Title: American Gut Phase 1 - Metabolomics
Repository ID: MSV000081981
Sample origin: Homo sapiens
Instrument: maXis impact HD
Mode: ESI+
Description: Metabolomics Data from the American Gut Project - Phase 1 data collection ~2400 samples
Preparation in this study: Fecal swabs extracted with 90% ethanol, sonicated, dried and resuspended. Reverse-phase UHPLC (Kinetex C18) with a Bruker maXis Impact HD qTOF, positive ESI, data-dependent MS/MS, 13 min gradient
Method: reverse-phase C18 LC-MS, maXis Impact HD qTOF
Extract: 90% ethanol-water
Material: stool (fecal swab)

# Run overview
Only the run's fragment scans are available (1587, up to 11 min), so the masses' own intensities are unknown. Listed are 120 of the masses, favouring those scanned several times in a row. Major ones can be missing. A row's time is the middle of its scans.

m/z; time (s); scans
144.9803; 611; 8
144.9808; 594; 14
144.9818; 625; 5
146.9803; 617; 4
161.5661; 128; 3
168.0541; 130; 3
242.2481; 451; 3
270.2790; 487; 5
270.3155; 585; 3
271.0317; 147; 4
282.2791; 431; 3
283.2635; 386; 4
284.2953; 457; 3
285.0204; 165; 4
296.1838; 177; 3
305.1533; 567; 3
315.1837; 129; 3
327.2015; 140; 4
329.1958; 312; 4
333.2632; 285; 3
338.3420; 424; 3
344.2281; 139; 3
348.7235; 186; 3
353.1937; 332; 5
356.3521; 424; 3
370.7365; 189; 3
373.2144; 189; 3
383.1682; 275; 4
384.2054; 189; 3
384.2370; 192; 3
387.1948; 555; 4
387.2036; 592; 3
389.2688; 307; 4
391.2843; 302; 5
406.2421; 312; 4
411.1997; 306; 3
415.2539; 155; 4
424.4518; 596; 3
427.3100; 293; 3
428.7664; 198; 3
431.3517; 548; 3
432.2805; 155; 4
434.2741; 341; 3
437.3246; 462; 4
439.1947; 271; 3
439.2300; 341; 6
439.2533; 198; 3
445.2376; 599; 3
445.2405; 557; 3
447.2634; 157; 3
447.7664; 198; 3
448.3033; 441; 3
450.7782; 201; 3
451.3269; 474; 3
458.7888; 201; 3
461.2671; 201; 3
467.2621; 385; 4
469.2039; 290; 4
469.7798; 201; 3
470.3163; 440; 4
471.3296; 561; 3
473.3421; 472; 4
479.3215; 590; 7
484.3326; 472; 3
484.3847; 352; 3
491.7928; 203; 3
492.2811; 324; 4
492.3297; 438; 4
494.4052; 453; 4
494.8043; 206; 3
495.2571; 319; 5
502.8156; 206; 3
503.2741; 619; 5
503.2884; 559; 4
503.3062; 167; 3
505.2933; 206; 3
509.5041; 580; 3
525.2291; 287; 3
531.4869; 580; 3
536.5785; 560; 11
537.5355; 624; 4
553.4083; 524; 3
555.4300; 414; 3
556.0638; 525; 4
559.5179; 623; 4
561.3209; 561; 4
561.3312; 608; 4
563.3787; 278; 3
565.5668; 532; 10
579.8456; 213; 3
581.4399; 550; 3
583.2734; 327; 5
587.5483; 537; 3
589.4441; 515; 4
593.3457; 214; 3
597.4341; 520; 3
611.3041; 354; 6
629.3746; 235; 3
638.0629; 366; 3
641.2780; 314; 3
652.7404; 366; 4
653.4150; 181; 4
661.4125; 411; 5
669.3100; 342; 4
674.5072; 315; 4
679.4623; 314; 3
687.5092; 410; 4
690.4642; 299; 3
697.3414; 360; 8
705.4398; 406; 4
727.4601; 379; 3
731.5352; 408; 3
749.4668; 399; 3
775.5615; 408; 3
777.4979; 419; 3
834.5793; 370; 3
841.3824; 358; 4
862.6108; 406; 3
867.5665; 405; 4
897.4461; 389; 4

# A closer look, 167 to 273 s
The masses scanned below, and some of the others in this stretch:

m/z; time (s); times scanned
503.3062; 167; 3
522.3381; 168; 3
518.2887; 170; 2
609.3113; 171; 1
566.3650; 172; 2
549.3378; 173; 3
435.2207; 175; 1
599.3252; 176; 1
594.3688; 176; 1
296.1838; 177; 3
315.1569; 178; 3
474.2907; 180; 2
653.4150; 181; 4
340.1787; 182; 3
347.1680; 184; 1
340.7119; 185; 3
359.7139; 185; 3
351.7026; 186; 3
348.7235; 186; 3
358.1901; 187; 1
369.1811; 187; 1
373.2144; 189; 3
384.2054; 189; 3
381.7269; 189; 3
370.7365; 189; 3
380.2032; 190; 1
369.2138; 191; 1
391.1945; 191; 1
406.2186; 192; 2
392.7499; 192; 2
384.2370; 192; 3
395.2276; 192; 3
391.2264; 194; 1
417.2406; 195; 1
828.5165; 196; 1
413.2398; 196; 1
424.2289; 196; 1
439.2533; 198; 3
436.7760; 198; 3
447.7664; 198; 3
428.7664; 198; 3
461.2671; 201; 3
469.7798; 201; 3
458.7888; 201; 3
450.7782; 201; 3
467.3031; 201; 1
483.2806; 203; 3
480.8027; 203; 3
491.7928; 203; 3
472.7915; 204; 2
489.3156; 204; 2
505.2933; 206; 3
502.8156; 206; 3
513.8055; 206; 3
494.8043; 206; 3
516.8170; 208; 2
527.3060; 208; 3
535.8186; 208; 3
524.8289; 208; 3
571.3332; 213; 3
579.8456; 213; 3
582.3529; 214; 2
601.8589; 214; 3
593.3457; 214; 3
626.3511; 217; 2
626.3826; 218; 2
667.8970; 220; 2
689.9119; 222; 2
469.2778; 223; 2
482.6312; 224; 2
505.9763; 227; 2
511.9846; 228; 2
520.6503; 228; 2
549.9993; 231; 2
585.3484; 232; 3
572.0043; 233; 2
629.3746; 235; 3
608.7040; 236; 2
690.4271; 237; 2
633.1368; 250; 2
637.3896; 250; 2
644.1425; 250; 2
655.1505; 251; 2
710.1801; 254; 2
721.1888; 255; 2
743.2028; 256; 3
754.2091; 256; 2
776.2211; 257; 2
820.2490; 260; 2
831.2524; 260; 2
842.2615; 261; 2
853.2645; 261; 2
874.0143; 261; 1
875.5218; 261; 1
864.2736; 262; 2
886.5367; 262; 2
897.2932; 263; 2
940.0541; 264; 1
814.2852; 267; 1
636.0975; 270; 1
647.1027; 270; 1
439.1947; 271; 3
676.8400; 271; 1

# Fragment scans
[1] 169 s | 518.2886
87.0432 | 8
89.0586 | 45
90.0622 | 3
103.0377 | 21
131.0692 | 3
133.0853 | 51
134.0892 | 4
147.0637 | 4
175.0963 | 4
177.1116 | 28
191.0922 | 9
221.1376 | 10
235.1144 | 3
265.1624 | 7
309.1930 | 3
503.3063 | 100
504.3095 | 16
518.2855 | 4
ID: By mass alone: 89.0586 C4H9O2+, 87.0432 C4H7O2+. Often a marker: 89.0586 (polyethylene glycol unit); isomers are possible.

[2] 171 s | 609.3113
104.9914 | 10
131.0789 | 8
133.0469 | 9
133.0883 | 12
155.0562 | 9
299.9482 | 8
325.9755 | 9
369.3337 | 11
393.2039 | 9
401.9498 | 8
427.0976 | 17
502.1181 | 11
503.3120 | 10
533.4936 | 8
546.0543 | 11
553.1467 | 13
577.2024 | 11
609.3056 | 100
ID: Best ion formula, uncertain: C26H50NaO14+. Another ion of the same compound would help confirm this.

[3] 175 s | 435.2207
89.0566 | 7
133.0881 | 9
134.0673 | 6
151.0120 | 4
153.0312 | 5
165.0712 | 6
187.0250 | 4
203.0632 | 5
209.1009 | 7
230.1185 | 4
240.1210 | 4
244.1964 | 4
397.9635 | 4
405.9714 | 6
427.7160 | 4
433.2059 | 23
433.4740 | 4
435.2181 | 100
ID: Best ion formula, uncertain: C18H36NaO10+. Another ion of the same compound would help confirm this.

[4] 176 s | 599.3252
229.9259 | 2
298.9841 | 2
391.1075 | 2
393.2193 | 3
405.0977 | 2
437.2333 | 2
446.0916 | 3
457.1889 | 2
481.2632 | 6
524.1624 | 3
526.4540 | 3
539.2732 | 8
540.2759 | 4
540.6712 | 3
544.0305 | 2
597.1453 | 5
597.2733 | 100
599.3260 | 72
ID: Best ion formula, uncertain: C25H52NaO14+. Another ion of the same compound would help confirm this.

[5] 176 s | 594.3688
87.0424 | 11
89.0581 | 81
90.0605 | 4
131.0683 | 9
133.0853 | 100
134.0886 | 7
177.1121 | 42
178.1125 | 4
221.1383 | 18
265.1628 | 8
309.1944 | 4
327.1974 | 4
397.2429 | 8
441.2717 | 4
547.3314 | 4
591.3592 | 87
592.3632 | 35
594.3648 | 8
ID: Likely formula C25H52O14 ([M+NH4]+, ion C25H56NO14+). Much of the strong signal is not assigned to this ion.

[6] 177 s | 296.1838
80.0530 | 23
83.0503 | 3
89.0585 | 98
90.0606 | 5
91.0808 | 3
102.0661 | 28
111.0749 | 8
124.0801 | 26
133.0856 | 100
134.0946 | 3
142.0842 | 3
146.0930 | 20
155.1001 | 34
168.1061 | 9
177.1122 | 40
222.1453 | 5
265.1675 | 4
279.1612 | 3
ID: By mass alone: 89.0585 C4H9O2+. Often a marker: 89.0585 (polyethylene glycol unit); isomers are possible. Ranked ion formulas (unconfirmed): C16H26NO4+, score 0.26.

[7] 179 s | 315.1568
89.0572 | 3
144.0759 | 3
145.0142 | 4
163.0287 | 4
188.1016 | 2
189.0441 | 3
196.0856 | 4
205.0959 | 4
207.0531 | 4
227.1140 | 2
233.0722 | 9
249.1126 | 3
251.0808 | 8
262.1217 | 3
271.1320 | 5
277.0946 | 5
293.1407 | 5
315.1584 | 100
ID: Best ion formula, uncertain: C19H23O4+. A better scan would help confirm this.

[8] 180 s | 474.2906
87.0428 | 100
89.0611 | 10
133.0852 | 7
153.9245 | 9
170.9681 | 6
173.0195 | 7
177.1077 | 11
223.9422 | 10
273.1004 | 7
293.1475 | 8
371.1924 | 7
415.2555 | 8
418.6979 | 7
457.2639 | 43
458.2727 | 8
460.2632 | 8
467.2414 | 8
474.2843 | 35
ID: The ion is C20H44NO11+. A better scan would help confirm this.

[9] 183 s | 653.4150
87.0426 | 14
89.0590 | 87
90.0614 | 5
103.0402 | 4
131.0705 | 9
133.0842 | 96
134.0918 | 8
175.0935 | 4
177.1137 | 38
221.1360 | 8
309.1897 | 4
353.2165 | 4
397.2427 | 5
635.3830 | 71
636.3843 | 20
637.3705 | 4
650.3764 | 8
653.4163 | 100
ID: By mass alone: 131.0705 C6H11O3+, 89.0590 C4H9O2+. Often a marker: 89.0590 (polyethylene glycol unit); isomers are possible.

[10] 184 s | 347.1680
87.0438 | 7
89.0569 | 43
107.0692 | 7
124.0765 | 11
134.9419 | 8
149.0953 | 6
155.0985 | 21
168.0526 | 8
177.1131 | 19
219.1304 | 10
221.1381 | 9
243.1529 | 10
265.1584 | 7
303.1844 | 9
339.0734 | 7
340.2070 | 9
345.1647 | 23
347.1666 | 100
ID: Best ion formula, uncertain: C14H28NaO8+. Another ion of the same compound would help confirm this.

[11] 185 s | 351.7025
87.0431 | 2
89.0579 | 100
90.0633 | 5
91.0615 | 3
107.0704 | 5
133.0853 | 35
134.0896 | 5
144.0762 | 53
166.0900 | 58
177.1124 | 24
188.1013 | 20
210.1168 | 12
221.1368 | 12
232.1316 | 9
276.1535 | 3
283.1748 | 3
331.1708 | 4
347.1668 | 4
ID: By mass alone: 144.0762 C5H10N3O2+, 107.0704 C4H11O3+.

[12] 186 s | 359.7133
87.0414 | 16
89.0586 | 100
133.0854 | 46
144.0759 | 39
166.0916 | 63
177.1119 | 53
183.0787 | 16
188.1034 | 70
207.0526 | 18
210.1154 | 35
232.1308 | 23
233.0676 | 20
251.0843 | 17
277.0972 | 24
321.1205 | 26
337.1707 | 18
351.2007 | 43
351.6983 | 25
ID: By mass alone: 144.0759 C5H10N3O2+, 89.0586 C4H9O2+. Often a marker: 89.0586 (polyethylene glycol unit); isomers are possible.

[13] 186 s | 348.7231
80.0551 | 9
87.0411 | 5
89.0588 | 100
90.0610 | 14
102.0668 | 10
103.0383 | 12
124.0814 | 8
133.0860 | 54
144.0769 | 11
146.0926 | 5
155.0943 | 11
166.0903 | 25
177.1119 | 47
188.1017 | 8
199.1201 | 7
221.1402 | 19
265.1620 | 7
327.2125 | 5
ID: By mass alone: 103.0383 C4H7O3+, 89.0588 C4H9O2+. Often a marker: 89.0588 (polyethylene glycol unit); isomers are possible.

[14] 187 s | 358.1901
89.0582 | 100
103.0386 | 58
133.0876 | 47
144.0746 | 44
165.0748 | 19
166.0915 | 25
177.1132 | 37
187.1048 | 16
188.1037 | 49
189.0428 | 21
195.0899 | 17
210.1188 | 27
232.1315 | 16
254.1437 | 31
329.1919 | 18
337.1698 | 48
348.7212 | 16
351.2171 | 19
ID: By mass alone: 103.0386 C4H7O3+.

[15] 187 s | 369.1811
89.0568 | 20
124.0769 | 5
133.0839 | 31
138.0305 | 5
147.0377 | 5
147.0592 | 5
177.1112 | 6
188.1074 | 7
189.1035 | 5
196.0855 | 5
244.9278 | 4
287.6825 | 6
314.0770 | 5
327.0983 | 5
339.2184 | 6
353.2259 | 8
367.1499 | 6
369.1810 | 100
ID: Best ion formula, uncertain: C21H25N2O4+.

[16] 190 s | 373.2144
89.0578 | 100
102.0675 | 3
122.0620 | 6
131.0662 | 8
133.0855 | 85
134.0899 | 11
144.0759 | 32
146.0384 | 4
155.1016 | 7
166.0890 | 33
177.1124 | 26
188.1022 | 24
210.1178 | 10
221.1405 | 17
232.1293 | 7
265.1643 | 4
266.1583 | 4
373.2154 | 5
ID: Reads as magnesium adduct ion (MgC11H33N4O8+). (p = 0.58)

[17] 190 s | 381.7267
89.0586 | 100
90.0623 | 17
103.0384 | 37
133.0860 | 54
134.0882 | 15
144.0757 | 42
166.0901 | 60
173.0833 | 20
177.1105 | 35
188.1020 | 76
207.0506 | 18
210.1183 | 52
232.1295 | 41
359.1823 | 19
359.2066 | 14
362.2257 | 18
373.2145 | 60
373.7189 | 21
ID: By mass alone: 144.0757 C5H10N3O2+, 103.0384 C4H7O3+, 89.0586 C4H9O2+. Often a marker: 89.0586 (polyethylene glycol unit); isomers are possible.

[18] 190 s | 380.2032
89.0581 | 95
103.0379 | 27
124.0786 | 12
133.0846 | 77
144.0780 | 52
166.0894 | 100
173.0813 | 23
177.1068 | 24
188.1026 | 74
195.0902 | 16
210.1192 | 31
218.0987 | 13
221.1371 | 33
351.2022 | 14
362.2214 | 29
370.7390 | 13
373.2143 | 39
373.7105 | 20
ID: Reads as magnesium adduct ion (MgC17H30N3O5+). (p = 0.62)

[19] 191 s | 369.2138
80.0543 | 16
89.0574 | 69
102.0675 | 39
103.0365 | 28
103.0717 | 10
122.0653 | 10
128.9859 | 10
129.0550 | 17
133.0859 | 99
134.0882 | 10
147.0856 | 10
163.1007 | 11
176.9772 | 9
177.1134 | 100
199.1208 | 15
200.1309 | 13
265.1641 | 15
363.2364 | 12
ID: Reads as magnesium adduct ion (MgC15H36NO5Cl+). (p = 0.52)

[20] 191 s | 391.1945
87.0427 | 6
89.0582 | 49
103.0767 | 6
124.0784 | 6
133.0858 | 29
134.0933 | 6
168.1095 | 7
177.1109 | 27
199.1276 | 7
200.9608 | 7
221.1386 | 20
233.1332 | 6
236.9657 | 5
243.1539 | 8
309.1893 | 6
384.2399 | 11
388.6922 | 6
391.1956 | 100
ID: Best ion formula, uncertain: C16H32NaO9+. Another ion of the same compound would help confirm this.

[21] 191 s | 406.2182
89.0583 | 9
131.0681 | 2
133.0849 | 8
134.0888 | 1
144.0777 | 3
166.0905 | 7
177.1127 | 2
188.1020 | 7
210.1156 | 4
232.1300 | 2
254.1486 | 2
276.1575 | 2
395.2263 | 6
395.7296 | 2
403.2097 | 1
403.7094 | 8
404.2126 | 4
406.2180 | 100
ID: Reads as magnesium adduct ion (MgC16H35N4O4Cl+). (p = 0.51)

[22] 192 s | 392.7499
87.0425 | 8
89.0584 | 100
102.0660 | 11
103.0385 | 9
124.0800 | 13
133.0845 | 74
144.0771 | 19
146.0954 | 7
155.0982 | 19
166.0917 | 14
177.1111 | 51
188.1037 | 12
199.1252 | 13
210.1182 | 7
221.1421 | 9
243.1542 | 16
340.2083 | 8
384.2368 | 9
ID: By mass alone: 146.0954 C10H12N+, 103.0385 C4H7O3+.

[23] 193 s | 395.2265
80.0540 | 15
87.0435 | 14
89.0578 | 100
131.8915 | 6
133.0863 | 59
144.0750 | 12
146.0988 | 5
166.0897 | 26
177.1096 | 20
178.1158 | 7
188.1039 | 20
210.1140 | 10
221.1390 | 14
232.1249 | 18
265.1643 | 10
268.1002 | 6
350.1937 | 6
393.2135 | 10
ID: By mass alone: 87.0435 C4H7O2+.

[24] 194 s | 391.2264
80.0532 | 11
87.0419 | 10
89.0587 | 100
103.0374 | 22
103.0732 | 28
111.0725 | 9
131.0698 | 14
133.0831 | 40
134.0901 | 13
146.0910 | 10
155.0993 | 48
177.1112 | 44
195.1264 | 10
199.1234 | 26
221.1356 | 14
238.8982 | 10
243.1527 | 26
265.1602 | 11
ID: Reads as magnesium adduct ion (MgC14H36N2O7Na+). (p = 0.58)

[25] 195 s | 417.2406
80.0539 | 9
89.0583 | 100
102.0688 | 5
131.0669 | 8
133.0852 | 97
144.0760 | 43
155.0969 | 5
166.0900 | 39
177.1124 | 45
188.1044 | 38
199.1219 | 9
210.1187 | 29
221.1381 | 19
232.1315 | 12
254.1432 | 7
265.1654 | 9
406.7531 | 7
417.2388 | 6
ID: Reads as magnesium adduct ion (MgC13H37N4O9+). (p = 0.59)

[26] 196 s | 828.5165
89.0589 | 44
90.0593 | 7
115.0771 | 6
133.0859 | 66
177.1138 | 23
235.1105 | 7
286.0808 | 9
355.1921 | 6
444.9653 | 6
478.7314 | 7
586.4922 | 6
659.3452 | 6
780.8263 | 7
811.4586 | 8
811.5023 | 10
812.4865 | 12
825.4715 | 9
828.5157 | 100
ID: Best ion formula, uncertain: C36H78NO19+. (p = 0.75).
Assigned peaks:
- 89.0589 C4H9O2+
- 235.1105 C17H15O+
- 812.4865 C35H74NO19+ loss of CH4
- 828.5157 C36H78NO19+ precursor

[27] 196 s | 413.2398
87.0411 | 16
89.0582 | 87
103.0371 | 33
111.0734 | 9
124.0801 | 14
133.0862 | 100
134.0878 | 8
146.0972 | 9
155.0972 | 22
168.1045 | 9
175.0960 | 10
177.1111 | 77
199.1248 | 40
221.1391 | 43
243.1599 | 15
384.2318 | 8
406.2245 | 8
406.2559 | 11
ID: Reads as magnesium adduct ion (MgC15H39N3O6S+). (p = 0.61)

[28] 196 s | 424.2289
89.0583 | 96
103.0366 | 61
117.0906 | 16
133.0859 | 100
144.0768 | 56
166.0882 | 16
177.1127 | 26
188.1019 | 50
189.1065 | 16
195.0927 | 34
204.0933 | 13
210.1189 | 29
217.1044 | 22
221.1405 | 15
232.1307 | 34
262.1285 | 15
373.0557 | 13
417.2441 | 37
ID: Reads as magnesium adduct ion (MgC16H37N4O5Cl+). (p = 0.66)

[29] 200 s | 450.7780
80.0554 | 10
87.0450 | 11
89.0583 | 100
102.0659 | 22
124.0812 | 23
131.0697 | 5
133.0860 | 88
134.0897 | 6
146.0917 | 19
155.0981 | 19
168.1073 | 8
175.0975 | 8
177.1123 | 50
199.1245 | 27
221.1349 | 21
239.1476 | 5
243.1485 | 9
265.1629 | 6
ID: By mass alone: 146.0917 C5H12N3O2+.

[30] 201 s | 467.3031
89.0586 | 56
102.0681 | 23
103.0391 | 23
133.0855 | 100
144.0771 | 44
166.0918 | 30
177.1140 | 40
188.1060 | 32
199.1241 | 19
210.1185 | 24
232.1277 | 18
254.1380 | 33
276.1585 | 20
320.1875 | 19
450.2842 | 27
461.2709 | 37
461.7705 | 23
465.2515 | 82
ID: Best ion formula, uncertain: C26H43O7+. A better scan would help confirm this. Much of the strong signal is not assigned to this ion.

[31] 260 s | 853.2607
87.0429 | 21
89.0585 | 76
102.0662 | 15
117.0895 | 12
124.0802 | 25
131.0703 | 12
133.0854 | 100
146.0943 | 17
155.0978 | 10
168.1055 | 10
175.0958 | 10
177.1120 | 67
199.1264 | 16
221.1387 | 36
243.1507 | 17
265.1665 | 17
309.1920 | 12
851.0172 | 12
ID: By mass alone: 131.0703 C6H11O3+, 87.0429 C4H7O2+.

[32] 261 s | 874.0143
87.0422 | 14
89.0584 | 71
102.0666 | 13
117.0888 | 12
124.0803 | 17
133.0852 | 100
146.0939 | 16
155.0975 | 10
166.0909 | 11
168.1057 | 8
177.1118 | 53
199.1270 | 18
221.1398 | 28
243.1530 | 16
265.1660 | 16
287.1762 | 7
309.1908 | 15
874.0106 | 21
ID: No confident match or formula.

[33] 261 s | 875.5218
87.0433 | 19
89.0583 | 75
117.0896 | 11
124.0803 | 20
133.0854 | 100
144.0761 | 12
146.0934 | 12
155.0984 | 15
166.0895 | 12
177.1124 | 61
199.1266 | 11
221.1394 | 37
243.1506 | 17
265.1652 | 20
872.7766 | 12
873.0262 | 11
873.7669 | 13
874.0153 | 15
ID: By mass alone: 144.0761 C5H10N3O2+, 87.0433 C4H7O2+.

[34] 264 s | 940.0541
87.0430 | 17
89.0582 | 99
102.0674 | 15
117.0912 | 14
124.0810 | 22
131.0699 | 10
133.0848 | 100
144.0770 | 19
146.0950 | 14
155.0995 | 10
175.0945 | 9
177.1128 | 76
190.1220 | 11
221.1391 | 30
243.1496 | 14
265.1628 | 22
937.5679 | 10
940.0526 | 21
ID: By mass alone: 117.0912 C6H13O2+, 87.0430 C4H7O2+.

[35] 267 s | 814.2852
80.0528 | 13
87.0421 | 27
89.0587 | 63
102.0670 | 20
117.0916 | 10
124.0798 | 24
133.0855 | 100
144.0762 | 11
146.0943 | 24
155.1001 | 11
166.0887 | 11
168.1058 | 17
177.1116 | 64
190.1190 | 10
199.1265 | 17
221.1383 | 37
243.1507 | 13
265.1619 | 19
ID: By mass alone: 144.0762 C5H10N3O2+, 117.0916 C6H13O2+, 89.0587 C4H9O2+. Often a marker: 89.0587 (polyethylene glycol unit); isomers are possible.

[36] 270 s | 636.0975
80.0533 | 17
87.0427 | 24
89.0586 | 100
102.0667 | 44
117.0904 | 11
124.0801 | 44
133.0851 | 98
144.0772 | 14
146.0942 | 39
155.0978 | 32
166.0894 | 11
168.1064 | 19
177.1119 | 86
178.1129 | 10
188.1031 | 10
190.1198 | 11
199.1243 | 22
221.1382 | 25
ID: By mass alone: 89.0586 C4H9O2+. Often a marker: 89.0586 (polyethylene glycol unit); isomers are possible.

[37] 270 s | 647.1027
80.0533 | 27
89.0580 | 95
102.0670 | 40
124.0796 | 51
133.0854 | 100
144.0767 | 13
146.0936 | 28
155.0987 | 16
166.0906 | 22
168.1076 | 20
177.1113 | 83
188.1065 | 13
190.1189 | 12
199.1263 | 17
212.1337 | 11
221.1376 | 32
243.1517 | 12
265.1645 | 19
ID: Unknown.

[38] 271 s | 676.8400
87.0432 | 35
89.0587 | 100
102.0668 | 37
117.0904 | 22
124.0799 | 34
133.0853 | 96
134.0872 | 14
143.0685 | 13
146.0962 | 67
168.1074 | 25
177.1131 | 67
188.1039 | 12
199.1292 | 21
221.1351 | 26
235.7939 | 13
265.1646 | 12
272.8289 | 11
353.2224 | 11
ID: By mass alone: 146.0962 C10H12N+, 89.0587 C4H9O2+, 87.0432 C4H7O2+. Often a marker: 89.0587 (polyethylene glycol unit); isomers are possible.

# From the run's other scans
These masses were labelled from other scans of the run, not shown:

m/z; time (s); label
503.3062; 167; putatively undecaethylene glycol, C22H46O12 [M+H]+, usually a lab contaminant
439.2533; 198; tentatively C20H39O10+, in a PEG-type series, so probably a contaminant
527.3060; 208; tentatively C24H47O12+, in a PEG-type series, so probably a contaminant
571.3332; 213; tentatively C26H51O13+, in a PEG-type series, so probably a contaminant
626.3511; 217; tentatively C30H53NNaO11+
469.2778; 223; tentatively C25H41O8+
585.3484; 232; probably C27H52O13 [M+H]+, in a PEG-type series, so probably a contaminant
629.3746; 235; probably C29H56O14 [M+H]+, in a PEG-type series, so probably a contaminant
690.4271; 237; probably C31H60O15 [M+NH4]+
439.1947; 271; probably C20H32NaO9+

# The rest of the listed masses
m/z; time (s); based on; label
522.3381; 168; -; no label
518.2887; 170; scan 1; no label
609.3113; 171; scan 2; tentatively C26H50NaO14+
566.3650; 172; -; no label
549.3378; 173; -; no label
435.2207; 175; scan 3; tentatively C18H36NaO10+
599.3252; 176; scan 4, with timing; probably [M+Na]+ of the molecule that gives 594.3688 (C25H52O14)
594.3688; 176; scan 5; probably C25H52O14 [M+NH4]+ (the spectrum may be mixed)
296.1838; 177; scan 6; no label
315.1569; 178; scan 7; tentatively C19H23O4+
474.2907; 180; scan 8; probably C20H44NO11+
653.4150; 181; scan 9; no label
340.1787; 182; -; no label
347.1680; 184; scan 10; tentatively C14H28NaO8+
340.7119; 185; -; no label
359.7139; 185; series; probably an ethoxylated polymer, in a series with steps of C2H4O
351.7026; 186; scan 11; no label
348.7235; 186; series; probably an ethoxylated polymer, in a series with steps of C2H4O
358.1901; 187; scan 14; no label
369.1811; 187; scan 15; tentatively C21H25N2O4+
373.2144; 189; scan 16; probably a magnesium adduct ion, in a PEG-type series, so probably a contaminant
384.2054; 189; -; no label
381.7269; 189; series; probably an ethoxylated polymer, in a series with steps of C2H4O
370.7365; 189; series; probably an ethoxylated polymer, in a series with steps of C2H4O
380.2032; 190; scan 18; probably a magnesium adduct ion
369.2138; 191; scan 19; probably a magnesium adduct ion
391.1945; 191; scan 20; tentatively C16H32NaO9+
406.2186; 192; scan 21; probably a magnesium adduct ion
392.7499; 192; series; probably an ethoxylated polymer, in a series with steps of C2H4O
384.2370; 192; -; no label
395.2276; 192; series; probably an ethoxylated polymer, in a series with steps of C2H4O
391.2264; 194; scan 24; probably a magnesium adduct ion
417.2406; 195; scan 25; probably a magnesium adduct ion, in a PEG-type series, so probably a contaminant
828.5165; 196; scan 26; tentatively C36H78NO19+
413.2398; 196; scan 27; probably a magnesium adduct ion
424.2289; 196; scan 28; probably a magnesium adduct ion
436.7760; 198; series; probably an ethoxylated polymer, in a series with steps of C2H4O
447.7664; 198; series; probably an ethoxylated polymer, in a series with steps of C2H4O
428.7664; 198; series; probably an ethoxylated polymer, in a series with steps of C2H4O
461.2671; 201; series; probably an ethoxylated polymer, in a series with steps of C2H4O
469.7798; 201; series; probably an ethoxylated polymer, in a series with steps of C2H4O
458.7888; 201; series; probably an ethoxylated polymer, in a series with steps of C2H4O
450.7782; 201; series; probably an ethoxylated polymer, in a series with steps of C2H4O
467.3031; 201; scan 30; tentatively C26H43O7+ (the spectrum may be mixed), in a PEG-type series, so probably a contaminant
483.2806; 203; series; probably an ethoxylated polymer, in a series with steps of C2H4O
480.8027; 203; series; probably an ethoxylated polymer, in a series with steps of C2H4O
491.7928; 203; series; probably an ethoxylated polymer, in a series with steps of C2H4O
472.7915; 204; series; probably an ethoxylated polymer, in a series with steps of C2H4O
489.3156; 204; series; probably an ethoxylated polymer, in a series with steps of C2H4O
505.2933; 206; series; probably an ethoxylated polymer, in a series with steps of C2H4O
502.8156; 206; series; probably an ethoxylated polymer, in a series with steps of C2H4O
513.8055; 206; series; probably an ethoxylated polymer, in a series with steps of C2H4O
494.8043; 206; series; probably an ethoxylated polymer, in a series with steps of C2H4O
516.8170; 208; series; probably an ethoxylated polymer, in a series with steps of C2H4O
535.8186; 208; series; probably an ethoxylated polymer, in a series with steps of C2H4O
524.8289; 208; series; probably an ethoxylated polymer, in a series with steps of C2H4O
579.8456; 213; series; probably an ethoxylated polymer, in a series with steps of C2H4O
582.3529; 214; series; probably an ethoxylated polymer, in a series with steps of C2H4O
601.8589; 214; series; probably an ethoxylated polymer, in a series with steps of C2H4O
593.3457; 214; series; probably an ethoxylated polymer, in a series with steps of C2H4O
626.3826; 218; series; probably an ethoxylated polymer, in a series with steps of C2H4O
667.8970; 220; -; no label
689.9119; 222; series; probably an ethoxylated polymer, in a series with steps of C2H4O
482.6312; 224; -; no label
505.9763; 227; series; probably an ethoxylated polymer, in a series with steps of C2H4O
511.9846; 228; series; probably an ethoxylated polymer, in a series with steps of C2H4O
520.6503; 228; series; probably an ethoxylated polymer, in a series with steps of C2H4O
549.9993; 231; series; probably an ethoxylated polymer, in a series with steps of C2H4O
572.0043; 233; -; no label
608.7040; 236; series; probably an ethoxylated polymer, in a series with steps of C2H4O
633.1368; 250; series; probably an ethoxylated polymer, in a series with steps of C2H4O
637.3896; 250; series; probably an ethoxylated polymer, in a series with steps of C2H4O
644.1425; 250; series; probably an ethoxylated polymer, in a series with steps of C2H4O
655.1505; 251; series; probably an ethoxylated polymer, in a series with steps of C2H4O
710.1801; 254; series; probably an ethoxylated polymer, in a series with steps of C2H4O
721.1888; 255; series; probably an ethoxylated polymer, in a series with steps of C2H4O
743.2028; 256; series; probably an ethoxylated polymer, in a series with steps of C2H4O
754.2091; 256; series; probably an ethoxylated polymer, in a series with steps of C2H4O
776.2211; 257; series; probably an ethoxylated polymer, in a series with steps of C2H4O
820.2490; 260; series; probably an ethoxylated polymer, in a series with steps of C2H4O
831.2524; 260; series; probably an ethoxylated polymer, in a series with steps of C2H4O
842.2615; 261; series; probably an ethoxylated polymer, in a series with steps of C2H4O
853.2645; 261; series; probably an ethoxylated polymer, in a series with steps of C2H4O
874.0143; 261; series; probably an ethoxylated polymer, in a series with steps of C2H4O
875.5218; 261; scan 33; no label
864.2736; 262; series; probably an ethoxylated polymer, in a series with steps of C2H4O
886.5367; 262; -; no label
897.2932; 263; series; probably an ethoxylated polymer, in a series with steps of C2H4O
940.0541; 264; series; probably an ethoxylated polymer, in a series with steps of C2H4O
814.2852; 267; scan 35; no label
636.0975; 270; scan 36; no label
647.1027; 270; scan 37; no label
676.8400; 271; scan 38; no label

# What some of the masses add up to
- At 176 s, 2 masses probably come from one molecule, C25H52O14: 594.3688 [M+NH4]+ and 599.3252 [M+Na]+.